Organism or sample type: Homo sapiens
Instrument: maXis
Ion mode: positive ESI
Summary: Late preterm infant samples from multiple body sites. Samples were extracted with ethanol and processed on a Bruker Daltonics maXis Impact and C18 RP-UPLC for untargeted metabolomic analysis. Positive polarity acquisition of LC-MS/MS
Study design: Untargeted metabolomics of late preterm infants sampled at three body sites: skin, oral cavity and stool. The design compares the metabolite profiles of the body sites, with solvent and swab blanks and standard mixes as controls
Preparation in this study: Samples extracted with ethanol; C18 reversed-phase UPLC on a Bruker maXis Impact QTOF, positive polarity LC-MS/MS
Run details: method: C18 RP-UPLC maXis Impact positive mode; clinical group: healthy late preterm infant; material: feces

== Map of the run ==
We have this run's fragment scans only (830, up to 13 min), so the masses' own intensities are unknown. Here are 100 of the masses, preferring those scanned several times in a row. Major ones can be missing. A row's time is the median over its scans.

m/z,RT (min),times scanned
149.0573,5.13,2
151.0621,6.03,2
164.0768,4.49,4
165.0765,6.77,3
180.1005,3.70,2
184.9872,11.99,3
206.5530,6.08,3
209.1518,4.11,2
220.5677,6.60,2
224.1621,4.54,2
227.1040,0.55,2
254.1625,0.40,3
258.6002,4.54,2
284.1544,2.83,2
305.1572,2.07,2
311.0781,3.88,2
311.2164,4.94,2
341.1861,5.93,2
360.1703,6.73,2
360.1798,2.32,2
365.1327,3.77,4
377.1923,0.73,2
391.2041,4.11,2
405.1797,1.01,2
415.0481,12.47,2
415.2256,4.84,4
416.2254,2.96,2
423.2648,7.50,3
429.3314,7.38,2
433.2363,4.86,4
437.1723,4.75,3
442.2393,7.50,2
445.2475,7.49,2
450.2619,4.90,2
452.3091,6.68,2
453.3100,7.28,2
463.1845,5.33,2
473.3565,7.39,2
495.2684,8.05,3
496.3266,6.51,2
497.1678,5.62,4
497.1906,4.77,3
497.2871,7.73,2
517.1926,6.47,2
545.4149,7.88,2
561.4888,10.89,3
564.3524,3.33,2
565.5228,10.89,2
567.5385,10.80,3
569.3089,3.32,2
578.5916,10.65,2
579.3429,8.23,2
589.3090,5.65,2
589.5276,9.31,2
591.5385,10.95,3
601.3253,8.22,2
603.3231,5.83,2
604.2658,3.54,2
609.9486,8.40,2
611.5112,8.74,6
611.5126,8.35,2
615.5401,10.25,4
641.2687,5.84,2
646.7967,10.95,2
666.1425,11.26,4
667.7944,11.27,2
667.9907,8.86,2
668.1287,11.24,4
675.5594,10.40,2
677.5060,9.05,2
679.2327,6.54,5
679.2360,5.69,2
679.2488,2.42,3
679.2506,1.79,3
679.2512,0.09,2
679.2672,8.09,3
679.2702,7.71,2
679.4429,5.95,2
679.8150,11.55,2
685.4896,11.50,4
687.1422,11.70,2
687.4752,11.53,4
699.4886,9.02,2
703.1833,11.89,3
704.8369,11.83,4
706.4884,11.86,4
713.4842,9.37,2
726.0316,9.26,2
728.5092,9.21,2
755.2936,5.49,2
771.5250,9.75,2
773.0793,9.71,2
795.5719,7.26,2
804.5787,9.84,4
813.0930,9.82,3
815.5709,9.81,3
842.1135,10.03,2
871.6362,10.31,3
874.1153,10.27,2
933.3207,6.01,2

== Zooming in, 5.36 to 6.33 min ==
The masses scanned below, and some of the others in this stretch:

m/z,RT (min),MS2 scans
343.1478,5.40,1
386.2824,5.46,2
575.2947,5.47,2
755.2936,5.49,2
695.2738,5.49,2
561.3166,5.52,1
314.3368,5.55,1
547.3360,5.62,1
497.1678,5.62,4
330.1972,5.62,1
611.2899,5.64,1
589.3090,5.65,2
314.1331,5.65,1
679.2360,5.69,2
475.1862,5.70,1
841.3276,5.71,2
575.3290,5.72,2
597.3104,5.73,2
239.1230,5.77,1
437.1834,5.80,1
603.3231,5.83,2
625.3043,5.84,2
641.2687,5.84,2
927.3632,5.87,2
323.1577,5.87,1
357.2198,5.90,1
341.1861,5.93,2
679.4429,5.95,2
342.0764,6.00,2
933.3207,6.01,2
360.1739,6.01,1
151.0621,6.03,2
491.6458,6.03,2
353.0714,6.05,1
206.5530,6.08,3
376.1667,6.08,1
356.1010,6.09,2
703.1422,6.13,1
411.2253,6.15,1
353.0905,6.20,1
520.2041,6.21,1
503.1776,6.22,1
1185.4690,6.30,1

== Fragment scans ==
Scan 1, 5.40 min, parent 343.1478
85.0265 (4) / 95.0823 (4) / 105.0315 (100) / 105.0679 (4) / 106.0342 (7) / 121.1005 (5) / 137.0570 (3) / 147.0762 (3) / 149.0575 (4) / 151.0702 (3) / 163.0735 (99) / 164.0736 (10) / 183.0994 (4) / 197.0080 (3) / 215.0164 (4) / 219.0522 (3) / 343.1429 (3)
Formula candidates: C13H24N2NaO7+ 0.13. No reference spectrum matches.

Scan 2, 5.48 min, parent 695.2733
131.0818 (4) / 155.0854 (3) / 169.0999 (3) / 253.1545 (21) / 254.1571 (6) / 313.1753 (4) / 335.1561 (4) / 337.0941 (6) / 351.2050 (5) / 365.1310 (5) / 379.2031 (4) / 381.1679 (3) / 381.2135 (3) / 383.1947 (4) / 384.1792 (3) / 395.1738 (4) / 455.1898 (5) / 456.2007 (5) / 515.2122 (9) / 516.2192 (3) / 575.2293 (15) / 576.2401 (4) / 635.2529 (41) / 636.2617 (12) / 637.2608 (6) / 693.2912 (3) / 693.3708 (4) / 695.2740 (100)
Mass differences fit C2H4O2 to 635.2529, C6H12O6 to 515.2122. Formula: undetermined. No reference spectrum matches.

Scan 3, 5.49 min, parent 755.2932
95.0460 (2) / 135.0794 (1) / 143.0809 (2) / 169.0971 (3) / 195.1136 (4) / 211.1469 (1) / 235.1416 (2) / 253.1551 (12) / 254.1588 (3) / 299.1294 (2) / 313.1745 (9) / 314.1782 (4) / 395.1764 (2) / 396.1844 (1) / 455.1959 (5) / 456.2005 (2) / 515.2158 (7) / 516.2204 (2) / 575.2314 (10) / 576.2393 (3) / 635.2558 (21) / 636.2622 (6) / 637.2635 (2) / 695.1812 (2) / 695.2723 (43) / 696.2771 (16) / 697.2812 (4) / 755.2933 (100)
Mass differences fit C2H4O2 to 695.2723, C6H12O6 to 575.2314. Formula: undetermined. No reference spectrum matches.

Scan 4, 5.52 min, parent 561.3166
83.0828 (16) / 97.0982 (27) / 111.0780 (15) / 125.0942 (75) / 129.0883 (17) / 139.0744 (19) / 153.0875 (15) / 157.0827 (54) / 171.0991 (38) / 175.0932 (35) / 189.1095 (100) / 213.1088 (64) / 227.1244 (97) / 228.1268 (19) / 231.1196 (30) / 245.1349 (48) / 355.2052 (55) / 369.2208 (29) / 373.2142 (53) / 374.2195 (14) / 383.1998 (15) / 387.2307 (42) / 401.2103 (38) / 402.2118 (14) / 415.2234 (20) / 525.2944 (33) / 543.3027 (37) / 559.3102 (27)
Ion formula probably C33H46NaO6+. Another ion of the same compound would help confirm this.
Assigned peaks: 111.0780 C5H12NaO+; 125.0942 C6H14NaO+; 153.0875 C7H14NaO2+; 157.0827 C6H14NaO3+; 171.0991 C7H16NaO3+; 213.1088 C9H18NaO4+; 227.1244 C10H20NaO4+; 383.1998 C25H28NaO2+ loss of C8H18O4; 401.2103 C25H30NaO3+ loss of C8H16O3; 415.2234 C26H32NaO3+ loss of C7H14O3; 543.3027 C33H44NaO5+ loss of H2O

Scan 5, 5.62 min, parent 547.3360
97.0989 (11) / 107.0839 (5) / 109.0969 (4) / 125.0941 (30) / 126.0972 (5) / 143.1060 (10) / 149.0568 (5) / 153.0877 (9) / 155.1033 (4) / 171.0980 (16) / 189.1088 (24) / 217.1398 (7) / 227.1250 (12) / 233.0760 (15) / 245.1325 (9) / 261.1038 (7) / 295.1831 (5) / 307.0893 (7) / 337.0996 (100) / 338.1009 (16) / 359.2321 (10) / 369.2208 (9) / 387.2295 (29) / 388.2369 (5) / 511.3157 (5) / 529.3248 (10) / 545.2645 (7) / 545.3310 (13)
Formula C30H39FN8O ([M+H]+), rings plus double bonds: 15. No structure assigned.
Assigned peaks: 107.0839 C8H11+; 189.1088 C13H14F+; 217.1398 C15H18F+; 227.1250 C16H16F+; 233.0760 C17H10F+; 337.0996 C15H10FN8O+; 388.2369 C25H30N3O+ loss of C5H10FN5; 529.3248 C30H38FN8+ loss of H2O

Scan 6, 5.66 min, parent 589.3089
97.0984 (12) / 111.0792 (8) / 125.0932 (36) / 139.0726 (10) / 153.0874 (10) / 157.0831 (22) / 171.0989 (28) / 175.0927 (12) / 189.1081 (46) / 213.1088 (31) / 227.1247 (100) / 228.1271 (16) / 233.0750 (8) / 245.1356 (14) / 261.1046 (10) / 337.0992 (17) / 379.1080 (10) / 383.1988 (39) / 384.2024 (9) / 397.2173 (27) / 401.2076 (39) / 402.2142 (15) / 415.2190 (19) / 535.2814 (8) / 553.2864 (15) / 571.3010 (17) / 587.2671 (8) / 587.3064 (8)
Mass differences fit H2O to 571.3010, 2 H2O to 553.2864. Formula: undetermined. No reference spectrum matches.

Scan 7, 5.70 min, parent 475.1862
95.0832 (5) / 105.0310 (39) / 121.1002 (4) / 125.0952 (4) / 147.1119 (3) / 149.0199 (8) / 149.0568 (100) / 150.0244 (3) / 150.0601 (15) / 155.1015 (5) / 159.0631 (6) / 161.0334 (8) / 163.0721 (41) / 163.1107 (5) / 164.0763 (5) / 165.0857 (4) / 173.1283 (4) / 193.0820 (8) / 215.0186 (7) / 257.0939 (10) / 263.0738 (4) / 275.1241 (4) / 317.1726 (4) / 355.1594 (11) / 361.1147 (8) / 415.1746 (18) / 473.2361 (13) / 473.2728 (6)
Formula: undetermined. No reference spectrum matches.

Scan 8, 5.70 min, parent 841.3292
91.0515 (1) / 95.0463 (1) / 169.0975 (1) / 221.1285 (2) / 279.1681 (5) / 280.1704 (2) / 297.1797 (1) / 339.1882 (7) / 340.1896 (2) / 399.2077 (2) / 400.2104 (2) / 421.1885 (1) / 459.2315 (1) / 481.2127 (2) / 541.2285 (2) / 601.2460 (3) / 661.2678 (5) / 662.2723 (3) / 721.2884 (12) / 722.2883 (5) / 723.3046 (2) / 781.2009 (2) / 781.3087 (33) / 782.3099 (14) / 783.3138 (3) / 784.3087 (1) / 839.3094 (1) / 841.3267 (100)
Mass differences fit C2H4O2 to 781.3087, C6H12O6 to 661.2678. Formula: undetermined. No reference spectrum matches.

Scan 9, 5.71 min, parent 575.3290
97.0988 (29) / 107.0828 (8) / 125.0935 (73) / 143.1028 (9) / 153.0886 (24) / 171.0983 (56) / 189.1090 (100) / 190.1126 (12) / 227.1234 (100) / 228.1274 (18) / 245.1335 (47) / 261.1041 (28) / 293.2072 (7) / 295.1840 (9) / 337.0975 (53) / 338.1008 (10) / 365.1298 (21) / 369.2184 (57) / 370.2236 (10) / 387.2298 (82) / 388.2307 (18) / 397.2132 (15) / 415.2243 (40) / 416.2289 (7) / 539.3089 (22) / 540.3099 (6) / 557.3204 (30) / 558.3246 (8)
Mass differences fit H2O to 557.3204, 2 H2O to 539.3089. Formula: undetermined. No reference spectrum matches.

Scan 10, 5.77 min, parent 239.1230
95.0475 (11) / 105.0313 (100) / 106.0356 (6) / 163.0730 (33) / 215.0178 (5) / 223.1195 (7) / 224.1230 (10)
Formula candidates: C8H19N2O6+ 0.22. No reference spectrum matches.

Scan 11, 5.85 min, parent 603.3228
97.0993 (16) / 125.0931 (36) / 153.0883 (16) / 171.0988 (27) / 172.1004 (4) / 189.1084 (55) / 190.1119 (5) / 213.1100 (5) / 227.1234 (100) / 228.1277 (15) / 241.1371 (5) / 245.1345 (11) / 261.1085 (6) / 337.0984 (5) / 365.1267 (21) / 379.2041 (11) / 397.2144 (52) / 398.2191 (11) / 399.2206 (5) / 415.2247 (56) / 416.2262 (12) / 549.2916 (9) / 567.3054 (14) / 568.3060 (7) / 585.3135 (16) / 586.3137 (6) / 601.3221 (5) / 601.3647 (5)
Mass differences fit H2O to 585.3135, 2 H2O to 567.3054. By mass alone: 97.0993 C7H13+. Formula: undetermined. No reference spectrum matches.

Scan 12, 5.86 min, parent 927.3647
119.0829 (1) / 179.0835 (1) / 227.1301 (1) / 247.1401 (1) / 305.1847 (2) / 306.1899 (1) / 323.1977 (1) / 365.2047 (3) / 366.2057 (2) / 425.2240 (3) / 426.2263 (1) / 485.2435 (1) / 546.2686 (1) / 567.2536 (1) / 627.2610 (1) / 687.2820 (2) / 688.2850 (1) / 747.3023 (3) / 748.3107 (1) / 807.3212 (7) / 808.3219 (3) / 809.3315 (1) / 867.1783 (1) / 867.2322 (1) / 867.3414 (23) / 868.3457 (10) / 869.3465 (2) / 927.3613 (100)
Mass differences fit C2H4O2 to 867.3414, C6H12O6 to 747.3023. Formula: undetermined. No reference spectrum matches.

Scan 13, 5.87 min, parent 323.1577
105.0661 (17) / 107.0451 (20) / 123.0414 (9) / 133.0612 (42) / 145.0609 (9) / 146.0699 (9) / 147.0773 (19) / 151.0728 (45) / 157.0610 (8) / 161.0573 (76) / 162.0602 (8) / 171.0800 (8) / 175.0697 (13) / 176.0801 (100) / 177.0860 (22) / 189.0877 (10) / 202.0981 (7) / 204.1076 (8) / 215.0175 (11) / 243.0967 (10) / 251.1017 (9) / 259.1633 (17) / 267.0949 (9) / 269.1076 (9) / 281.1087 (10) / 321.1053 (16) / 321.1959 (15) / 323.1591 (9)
Ion formula probably C16H23N2O5+. The call may need more than this one scan.
Assigned peaks: 105.0661 C3H9N2O2+; 107.0451 C2H7N2O3+; 123.0414 C2H7N2O4+; 133.0612 C4H9N2O3+ loss of C12H14O2; 145.0609 C5H9N2O3+ loss of C11H14O2; 147.0773 C5H11N2O3+ loss of C11H12O2; 151.0728 C4H11N2O4+ loss of C12H12O; 157.0610 C6H9N2O3+ loss of C10H14O2; 161.0573 C5H9N2O4+ loss of C11H14O; 171.0800 C12H11O+ loss of C4H12N2O4; 175.0697 C6H11N2O4+ loss of C10H12O; 189.0877 C7H13N2O4+ loss of C9H10O; 243.0967 C10H15N2O5+ loss of C6H8; 251.1017 C12H15N2O4+ loss of C4H8O; 267.0949 C12H15N2O5+ loss of C4H8; 323.1591 precursor

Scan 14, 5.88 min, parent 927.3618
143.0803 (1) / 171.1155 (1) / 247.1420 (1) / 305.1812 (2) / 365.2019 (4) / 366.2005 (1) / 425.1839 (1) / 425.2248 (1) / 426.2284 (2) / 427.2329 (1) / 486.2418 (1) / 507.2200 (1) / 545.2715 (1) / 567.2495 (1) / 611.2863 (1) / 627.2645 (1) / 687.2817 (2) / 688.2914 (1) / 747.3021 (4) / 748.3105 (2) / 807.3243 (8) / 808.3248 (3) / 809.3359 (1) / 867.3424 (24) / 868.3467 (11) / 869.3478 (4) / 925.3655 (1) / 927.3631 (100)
Mass differences fit C2H4O2 to 867.3424, C6H12O6 to 747.3021. Formula: undetermined. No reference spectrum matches.

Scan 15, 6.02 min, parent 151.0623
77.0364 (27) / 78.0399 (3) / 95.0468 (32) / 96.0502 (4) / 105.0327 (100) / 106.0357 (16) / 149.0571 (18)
C6H7N4O+; most likely C6H6N4O as [M+H]+. No structure assigned. This scan alone may not settle the call.

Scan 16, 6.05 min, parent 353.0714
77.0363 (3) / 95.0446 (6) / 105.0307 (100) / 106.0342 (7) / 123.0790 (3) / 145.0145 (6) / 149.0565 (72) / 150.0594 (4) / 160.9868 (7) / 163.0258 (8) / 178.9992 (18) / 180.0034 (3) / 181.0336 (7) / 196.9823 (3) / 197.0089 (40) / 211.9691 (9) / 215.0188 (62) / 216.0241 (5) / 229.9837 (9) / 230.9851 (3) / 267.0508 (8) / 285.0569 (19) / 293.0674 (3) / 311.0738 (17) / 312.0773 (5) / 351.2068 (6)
Formula candidates: C13H13N4O8+ 0.12. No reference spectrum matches.

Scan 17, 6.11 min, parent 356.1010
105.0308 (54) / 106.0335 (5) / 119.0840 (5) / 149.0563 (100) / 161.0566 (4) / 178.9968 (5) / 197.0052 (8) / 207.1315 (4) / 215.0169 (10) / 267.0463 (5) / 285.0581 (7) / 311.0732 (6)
Formula candidates: C16H17F3N3OS+ 0.89. Top candidate: [M+H]+ of C16H16F3N3OS. Under C16H17F3N3OS+: peaks explained: 285.0581 C14H12F3OS+, 267.0463 C14H10F3S+, 149.0563 C7H8F3+, 119.0840 C9H11+. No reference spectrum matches.

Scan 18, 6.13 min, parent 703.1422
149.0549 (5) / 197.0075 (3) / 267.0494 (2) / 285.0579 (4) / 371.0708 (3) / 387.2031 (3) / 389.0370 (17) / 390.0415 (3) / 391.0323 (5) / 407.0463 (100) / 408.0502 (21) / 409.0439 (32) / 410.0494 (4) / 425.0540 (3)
Formula candidates: C22H31N4O22+ 0.28. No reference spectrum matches.

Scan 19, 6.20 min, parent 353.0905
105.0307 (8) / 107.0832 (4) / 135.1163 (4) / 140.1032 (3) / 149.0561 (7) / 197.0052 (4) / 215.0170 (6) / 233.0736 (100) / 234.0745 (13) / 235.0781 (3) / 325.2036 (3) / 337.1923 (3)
Formula candidates: C14H17N4O5S+ 0.13. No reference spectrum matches.

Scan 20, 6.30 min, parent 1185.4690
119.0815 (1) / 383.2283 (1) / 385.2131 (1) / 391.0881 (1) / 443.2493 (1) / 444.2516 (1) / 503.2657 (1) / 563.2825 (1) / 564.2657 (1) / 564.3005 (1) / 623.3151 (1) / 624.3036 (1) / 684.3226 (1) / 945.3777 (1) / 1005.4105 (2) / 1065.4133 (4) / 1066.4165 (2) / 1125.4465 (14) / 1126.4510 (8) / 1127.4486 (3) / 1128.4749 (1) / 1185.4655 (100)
Mass differences fit C2H4O2 to 1125.4465, C6H12O6 to 1005.4105. Formula: undetermined. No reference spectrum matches.

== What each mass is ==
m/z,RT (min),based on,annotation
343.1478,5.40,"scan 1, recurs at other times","unknown (perhaps background, or a peak's tail)"
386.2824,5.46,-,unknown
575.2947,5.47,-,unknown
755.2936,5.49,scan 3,unknown
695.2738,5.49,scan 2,unknown
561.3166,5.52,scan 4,tentatively C33H46NaO6+
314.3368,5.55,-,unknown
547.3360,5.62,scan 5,probably C30H39FN8O [M+H]+
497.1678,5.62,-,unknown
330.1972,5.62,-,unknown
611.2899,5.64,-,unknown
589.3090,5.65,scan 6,unknown
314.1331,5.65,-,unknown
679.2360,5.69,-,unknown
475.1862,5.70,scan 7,unknown
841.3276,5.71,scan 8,unknown
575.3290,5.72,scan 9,unknown
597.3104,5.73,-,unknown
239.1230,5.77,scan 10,unknown
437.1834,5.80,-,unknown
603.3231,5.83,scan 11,unknown
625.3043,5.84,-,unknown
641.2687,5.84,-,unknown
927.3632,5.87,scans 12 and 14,unknown
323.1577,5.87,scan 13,tentatively C16H23N2O5+
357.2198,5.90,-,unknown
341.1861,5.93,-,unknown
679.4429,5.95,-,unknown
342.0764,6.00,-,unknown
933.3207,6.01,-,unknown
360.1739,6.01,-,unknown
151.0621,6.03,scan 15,probably C6H6N4O [M+H]+
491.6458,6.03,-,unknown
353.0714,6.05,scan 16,unknown
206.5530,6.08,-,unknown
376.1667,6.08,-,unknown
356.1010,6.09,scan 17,unknown
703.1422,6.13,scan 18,unknown
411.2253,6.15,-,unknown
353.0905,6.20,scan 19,unknown
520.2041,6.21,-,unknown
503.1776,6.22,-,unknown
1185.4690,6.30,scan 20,unknown